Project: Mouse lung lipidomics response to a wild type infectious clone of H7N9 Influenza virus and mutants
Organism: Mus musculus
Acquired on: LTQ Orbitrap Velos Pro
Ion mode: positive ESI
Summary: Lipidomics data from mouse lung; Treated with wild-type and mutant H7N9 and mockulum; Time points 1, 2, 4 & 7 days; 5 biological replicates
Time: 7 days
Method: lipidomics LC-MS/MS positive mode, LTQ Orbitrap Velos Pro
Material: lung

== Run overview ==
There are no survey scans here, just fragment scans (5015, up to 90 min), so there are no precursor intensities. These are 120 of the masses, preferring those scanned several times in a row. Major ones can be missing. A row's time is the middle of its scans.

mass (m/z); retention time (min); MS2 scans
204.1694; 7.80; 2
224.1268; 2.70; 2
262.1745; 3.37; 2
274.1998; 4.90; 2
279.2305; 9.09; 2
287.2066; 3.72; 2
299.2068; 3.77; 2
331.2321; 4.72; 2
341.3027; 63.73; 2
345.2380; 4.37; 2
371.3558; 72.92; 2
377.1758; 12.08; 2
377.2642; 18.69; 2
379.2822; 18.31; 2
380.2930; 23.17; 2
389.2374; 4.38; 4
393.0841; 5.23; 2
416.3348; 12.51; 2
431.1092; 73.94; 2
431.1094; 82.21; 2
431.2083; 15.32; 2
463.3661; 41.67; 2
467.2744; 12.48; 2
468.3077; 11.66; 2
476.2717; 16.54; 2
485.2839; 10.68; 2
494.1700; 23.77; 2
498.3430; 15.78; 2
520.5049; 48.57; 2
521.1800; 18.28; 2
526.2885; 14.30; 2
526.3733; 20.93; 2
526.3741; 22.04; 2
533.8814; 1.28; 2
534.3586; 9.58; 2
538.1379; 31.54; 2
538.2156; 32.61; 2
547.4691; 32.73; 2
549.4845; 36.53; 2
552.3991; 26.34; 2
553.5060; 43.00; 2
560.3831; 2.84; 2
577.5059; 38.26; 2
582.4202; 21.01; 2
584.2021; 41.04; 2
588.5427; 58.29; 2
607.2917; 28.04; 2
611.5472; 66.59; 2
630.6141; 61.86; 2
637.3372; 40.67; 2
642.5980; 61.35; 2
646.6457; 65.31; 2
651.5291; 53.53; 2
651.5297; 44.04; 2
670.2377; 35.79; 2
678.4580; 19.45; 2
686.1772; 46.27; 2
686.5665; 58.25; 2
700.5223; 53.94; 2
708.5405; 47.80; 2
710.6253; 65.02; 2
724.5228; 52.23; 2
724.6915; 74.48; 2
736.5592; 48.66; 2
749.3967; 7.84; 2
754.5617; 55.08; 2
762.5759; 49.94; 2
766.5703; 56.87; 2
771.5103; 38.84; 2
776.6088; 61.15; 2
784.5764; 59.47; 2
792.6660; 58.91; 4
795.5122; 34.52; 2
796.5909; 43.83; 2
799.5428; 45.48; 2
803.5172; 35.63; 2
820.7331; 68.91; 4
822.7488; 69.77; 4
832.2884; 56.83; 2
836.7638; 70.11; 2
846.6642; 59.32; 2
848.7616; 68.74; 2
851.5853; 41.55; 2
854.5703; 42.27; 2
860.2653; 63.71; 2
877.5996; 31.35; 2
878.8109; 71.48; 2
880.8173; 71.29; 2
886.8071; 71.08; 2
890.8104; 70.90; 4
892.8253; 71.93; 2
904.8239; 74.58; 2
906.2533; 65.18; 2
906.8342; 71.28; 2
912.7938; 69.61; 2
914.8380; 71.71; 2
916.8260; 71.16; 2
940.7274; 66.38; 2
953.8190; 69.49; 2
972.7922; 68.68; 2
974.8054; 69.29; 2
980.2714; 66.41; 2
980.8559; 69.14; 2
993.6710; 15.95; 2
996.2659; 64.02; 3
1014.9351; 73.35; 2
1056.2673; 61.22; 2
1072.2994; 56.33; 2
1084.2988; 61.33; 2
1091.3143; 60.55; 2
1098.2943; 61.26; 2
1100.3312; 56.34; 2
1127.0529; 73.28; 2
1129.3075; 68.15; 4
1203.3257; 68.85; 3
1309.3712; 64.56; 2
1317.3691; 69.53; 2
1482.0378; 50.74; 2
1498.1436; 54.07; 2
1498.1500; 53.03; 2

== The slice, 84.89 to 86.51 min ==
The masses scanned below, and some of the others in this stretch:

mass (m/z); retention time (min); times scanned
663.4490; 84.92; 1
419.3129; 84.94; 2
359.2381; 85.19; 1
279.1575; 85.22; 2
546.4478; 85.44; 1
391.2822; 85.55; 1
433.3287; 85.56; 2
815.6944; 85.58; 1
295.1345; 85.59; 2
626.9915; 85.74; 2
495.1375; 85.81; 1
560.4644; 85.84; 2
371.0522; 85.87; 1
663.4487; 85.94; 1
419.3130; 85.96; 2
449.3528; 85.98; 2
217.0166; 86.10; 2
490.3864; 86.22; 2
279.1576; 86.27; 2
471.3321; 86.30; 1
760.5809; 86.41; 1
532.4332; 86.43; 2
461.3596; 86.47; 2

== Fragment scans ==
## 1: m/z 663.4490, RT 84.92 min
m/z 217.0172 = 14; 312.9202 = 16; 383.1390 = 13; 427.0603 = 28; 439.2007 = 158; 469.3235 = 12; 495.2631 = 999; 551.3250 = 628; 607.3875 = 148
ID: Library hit: Tris(2,4-di-tert-butylphenyl)phosphate; C42H63O4P; [M+H]+; CC(C)(C)c1ccc(OP(=O)(Oc2ccc(C(C)(C)C)cc2C(C)(C)C)Oc2ccc(C(C)(C)C)cc2C(C)(C)C)c(C(C)(C)C)c1. A positional isomer or stereoisomer could give the same spectrum.
Peak formulas, by exact mass:
383.1390 C22H24O4P+
439.2007 C26H32O4P+
495.2631 C30H40O4P+
551.3250 C34H48O4P+
607.3875 C38H56O4P+ (loss of C4H8)

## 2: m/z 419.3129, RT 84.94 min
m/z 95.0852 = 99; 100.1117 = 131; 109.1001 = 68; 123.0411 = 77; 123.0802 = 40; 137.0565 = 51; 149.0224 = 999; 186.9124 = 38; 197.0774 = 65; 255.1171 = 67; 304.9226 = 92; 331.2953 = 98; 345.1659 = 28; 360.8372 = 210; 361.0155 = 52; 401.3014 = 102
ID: Composition C26H43O4+; not identified further. Estimated probability 0.92.
Peak formulas, by exact mass:
95.0852 C7H11+
109.1001 C8H13+
149.0224 C8H5O3+
401.3014 C26H41O3+ (loss of H2O)

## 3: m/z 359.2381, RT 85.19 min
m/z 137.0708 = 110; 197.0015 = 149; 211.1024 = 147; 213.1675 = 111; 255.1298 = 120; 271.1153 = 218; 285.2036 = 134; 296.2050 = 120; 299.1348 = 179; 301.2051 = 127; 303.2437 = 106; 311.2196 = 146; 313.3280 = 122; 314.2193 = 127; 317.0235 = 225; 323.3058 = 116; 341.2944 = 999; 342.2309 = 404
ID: Low-mass fragments fit 137.0708 C7H9N2O+. Formula: undetermined. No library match.

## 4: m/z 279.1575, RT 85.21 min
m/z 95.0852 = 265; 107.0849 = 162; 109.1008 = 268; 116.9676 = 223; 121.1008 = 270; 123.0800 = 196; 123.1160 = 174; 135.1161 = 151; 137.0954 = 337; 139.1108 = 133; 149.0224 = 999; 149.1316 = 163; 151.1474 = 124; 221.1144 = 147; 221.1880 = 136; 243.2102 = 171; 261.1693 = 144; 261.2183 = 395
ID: Ion C16H23O4+, likely [M+H]+ of C16H22O4; structure open. Estimated probability 0.94.
Peak formulas, by exact mass:
95.0852 C7H11+
107.0849 C8H11+
109.1008 C8H13+
121.1008 C9H13+
123.0800 C8H11O+
123.1160 C9H15+
135.1161 C10H15+
137.0954 C9H13O+
139.1108 C9H15O+
149.0224 C8H5O3+
149.1316 C11H17+
151.1474 C11H19+
Chance of each structure for C16H22O4 [M+H]+:
Dibutyl phthalate, CCCCOC(=O)c1ccccc1C(=O)OCCCC (0.20)
other (0.80)

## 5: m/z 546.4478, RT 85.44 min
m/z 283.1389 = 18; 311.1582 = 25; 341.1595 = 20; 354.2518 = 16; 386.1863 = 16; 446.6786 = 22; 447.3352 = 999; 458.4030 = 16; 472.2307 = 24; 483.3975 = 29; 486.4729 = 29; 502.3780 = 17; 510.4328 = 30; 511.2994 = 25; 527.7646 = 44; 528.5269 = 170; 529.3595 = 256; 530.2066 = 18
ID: Ion formula probably C34H60NO4+. A better scan would help confirm this.

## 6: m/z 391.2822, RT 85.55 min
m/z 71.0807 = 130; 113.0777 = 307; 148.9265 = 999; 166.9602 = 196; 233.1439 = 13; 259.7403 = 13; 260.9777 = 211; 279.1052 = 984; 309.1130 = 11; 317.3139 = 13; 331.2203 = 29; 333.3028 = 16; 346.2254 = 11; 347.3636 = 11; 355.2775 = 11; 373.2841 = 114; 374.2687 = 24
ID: Ion formula probably C24H39O4+. A better scan would help confirm this. Much of the strong signal is not assigned to this ion.

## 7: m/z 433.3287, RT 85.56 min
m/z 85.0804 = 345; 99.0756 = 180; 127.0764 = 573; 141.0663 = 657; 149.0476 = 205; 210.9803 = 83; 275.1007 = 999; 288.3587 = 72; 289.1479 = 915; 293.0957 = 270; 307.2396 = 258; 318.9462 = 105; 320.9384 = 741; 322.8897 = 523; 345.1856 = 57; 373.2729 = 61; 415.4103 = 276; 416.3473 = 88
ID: Ion formula probably C27H45O4+. Another ion of the same compound would help confirm this. Much of the strong signal is not assigned to this ion.

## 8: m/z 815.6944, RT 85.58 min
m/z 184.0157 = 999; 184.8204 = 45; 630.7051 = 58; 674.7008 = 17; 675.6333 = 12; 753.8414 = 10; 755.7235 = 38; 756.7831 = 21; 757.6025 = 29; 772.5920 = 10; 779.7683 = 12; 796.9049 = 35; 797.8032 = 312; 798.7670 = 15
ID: Ion formula probably C47H96N2O6P+. A better scan would help confirm this. Estimated probability 0.71.
Peak formulas, by exact mass:
184.0157 C7H7NO3P+

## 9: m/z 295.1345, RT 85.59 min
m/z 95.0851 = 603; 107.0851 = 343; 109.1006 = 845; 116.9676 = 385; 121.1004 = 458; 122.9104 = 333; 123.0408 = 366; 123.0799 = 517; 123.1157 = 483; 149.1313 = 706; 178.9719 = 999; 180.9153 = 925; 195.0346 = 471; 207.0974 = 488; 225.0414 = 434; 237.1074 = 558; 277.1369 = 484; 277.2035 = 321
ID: Low-mass fragments fit 149.1313 C11H17+, 123.1157 C9H15+, 123.0799 C8H11O+, 121.1004 C9H13+, 109.1006 C8H13+, 107.0851 C8H11+, 95.0851 C7H11+. Formula: undetermined. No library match.

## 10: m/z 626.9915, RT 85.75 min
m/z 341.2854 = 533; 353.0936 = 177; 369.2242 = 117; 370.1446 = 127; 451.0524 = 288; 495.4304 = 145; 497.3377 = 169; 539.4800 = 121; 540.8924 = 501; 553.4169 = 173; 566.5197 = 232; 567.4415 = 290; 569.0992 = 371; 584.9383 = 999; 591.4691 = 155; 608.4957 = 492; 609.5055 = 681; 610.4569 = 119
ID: Reads as inorganic or metal-containing ion. A better scan would help confirm this. Estimated probability 0.78.

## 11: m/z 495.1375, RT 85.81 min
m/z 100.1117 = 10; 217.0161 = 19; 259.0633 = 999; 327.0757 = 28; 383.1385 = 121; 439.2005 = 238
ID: Formula candidates: C20H28N2NaO9S+, score 0.27. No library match.

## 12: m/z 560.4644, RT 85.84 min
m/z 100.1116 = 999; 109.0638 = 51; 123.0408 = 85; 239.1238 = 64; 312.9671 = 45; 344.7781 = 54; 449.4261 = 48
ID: Ion formula probably C35H62NO4+. Estimated probability 0.72.
Peak formulas, by exact mass:
100.1116 C6H14N+
109.0638 C7H9O+

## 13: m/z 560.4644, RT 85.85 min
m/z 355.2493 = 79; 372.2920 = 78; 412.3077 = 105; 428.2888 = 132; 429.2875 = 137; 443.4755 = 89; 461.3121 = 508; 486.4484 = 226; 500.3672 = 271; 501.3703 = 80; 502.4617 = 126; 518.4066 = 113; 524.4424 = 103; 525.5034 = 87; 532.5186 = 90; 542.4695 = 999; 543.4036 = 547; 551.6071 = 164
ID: Ion formula probably C35H62NO4+. A better scan would help confirm this. Much of the strong signal is not assigned to this ion.

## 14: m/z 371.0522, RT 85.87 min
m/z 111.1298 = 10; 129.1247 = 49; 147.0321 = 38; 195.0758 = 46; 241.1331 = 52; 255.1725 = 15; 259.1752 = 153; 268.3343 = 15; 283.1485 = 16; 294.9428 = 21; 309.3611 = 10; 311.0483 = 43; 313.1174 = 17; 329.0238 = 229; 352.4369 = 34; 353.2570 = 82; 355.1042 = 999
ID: Reads as metal adduct ion. A better scan would help confirm this. Estimated probability 0.76.

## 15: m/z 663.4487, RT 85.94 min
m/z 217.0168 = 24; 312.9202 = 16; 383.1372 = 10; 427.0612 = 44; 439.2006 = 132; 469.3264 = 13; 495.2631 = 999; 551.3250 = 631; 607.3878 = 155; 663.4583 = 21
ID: Level 2: Tris(2,4-di-tert-butylphenyl)phosphate | C42H63O4P | [M+H]+ | CC(C)(C)c1cc(C(C)(C)C)ccc1OP(=O)(Oc1ccc(C(C)(C)C)cc1C(C)(C)C)Oc1ccc(C(C)(C)C)cc1C(C)(C)C.
Peak formulas, by exact mass:
383.1372 C22H24O4P+
439.2006 C26H32O4P+
495.2631 C30H40O4P+
551.3250 C34H48O4P+
607.3878 C38H56O4P+ (loss of C4H8)
663.4583 precursor

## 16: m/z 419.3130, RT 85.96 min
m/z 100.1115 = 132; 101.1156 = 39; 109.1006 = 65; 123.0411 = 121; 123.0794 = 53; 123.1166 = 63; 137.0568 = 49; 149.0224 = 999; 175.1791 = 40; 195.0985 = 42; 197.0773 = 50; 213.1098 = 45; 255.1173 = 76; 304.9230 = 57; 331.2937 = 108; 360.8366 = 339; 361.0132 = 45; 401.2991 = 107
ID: Tentatively Diisononyl phthalate, CC(C)CCCCCCOC(=O)c1ccccc1C(=O)OCCCCCCC(C)C or a related isomer (C26H42O4, [M+H]+). Estimated probability 0.50.
Peak formulas, by exact mass:
109.1006 C8H13+
123.0794 C8H11O+
123.1166 C9H15+
149.0224 C8H5O3+

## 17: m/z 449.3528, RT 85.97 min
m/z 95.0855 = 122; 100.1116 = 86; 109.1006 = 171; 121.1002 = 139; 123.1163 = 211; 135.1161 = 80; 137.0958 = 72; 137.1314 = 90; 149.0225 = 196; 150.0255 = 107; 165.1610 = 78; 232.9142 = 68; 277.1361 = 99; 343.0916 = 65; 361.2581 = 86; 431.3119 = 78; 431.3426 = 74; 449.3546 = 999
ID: Mass differences fit H2O to 431.3426. Low-mass fragments fit 137.1314 C10H17+, 137.0958 C9H13O+, 135.1161 C10H15+, 123.1163 C9H15+, 121.1002 C9H13+, 109.1006 C8H13+, 100.1116 C6H14N+, 95.0855 C7H11+. Formula: undetermined. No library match.

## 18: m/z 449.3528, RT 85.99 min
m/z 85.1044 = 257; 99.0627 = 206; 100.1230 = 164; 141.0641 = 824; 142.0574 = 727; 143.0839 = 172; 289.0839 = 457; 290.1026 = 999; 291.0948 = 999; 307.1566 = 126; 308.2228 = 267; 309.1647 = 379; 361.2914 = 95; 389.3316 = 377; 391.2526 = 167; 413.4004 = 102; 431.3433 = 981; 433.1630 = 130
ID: Mass differences fit H2O to 431.3433, C2H4O2 to 389.3316. Formula: undetermined. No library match.

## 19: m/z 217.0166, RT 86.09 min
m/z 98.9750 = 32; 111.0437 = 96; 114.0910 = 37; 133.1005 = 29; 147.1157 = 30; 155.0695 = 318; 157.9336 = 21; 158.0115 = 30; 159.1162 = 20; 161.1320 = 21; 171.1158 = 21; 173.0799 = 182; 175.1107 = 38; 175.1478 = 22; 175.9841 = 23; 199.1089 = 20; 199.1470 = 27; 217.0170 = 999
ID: Low-mass fragments fit 111.0437 C6H7O2+. Formula: undetermined. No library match.

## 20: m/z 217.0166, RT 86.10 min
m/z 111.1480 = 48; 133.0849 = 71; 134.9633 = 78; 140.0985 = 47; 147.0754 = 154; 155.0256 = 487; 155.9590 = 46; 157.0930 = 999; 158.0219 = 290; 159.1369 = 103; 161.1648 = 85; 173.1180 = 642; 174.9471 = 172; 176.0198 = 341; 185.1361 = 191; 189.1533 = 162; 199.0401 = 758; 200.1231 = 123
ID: Formula: undetermined. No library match.

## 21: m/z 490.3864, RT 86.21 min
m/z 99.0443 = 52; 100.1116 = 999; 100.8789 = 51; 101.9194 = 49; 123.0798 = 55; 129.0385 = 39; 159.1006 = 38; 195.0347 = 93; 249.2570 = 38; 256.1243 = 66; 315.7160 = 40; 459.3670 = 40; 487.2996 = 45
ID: Ion formula probably C30H52NO4+. A better scan would help confirm this. Estimated probability 0.75.
Peak formulas, by exact mass:
99.0443 C5H7O2+
123.0798 C8H11O+

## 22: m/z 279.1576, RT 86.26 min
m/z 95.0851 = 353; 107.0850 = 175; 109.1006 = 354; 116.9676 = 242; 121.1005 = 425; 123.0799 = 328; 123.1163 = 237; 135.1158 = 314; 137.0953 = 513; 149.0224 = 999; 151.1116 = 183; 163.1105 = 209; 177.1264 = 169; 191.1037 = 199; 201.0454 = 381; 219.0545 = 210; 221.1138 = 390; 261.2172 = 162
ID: Ion C16H23O4+, likely [M+H]+ of C16H22O4; structure open. Estimated probability 0.83.
Peak formulas, by exact mass:
95.0851 C7H11+
107.0850 C8H11+
109.1006 C8H13+
121.1005 C9H13+
123.0799 C8H11O+
123.1163 C9H15+
135.1158 C10H15+
137.0953 C9H13O+
149.0224 C8H5O3+
151.1116 C10H15O+
163.1105 C11H15O+
177.1264 C12H17O+
Chance of each structure for C16H22O4 [M+H]+:
Dibutyl phthalate, CCCCOC(=O)c1ccccc1C(=O)OCCCC (0.16)
Diisobutyl phthalate, CC(C)COC(=O)c1ccccc1C(=O)OCC(C)C (0.04)
other (0.80)

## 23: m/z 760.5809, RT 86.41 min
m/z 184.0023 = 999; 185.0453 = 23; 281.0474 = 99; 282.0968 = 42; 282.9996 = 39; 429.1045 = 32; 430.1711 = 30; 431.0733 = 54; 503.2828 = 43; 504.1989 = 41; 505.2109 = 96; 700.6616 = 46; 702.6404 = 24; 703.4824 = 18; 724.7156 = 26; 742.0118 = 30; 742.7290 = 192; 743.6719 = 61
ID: Composition C42H83NO8P+; not identified further.

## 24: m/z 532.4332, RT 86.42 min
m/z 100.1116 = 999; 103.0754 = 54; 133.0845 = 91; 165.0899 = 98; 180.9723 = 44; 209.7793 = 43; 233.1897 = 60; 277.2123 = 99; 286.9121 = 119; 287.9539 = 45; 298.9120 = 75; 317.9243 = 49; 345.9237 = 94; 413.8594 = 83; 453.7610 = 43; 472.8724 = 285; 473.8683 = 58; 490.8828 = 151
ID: Low-mass fragments fit 103.0754 C5H11O2+, 100.1116 C6H14N+. Formula candidates: C33H58NO4+, score 0.26. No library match.

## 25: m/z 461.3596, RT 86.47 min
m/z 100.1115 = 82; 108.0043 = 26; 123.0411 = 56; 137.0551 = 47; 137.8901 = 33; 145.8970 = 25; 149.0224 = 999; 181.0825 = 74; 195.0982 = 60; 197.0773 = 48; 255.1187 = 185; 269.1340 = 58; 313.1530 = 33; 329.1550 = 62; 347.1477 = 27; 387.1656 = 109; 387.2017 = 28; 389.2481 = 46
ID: Ion C29H49O4+, likely [M+H]+ of C29H48O4; structure open. A better scan would help confirm this. Estimated probability 0.86.
Peak formulas, by exact mass:
149.0224 C8H5O3+
Chance of each structure for C29H48O4 [M+H]+:
1-O-decyl 2-O-undecyl benzene-1,2-dicarboxylate, CCCCCCCCCCCOC(=O)c1ccccc1C(=O)OCCCCCCCCCC (0.13)
2-henicosoxycarbonylbenzoic acid, CCCCCCCCCCCCCCCCCCCCCOC(=O)c1ccccc1C(=O)O (0.08)
other (0.79)

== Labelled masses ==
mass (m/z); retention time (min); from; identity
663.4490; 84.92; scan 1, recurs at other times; putatively Tris(2,4-di-tert-butylphenyl)phosphate, C42H63O4P [M+H]+, usually a lab contaminant (perhaps background, or a peak's tail)
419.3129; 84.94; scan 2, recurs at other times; C26H43O4+ (perhaps background, or a peak's tail)
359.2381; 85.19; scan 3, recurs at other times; unknown (perhaps background, or a peak's tail)
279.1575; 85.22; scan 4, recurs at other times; probably C16H22O4 [M+H]+ (perhaps background, or a peak's tail)
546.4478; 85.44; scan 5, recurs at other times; tentatively C34H60NO4+ (perhaps background, or a peak's tail)
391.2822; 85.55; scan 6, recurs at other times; tentatively C24H39O4+ (the spectrum may be mixed) (perhaps background, or a peak's tail)
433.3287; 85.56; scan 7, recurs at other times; tentatively C27H45O4+ (the spectrum may be mixed) (perhaps background, or a peak's tail)
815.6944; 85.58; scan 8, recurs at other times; tentatively C47H96N2O6P+ (perhaps background, or a peak's tail)
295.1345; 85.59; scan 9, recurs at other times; unknown (perhaps background, or a peak's tail)
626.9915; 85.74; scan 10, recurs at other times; probably an inorganic or metal-containing ion (perhaps background, or a peak's tail)
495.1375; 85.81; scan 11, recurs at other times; unknown (perhaps background, or a peak's tail)
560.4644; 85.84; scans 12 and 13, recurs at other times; tentatively C35H62NO4+ (perhaps background, or a peak's tail)
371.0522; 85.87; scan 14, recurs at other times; probably a metal adduct ion (perhaps background, or a peak's tail)
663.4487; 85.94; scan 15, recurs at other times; putatively Tris(2,4-di-tert-butylphenyl)phosphate, C42H63O4P [M+H]+, usually a lab contaminant (perhaps background, or a peak's tail)
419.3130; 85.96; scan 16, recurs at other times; tentatively Diisononyl phthalate or an isomer, C26H42O4 [M+H]+, usually a lab contaminant (perhaps background, or a peak's tail)
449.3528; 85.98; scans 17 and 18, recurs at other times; unknown (perhaps background, or a peak's tail)
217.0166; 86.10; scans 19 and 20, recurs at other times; unknown (perhaps background, or a peak's tail)
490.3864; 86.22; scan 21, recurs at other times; tentatively C30H52NO4+ (perhaps background, or a peak's tail)
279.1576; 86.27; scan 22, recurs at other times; probably C16H22O4 [M+H]+ (perhaps background, or a peak's tail)
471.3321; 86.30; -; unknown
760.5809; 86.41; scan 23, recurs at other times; probably C42H83NO8P+ (perhaps background, or a peak's tail)
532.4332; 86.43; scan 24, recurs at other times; unknown (perhaps background, or a peak's tail)
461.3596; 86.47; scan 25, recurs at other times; probably C29H48O4 [M+H]+ (perhaps background, or a peak's tail)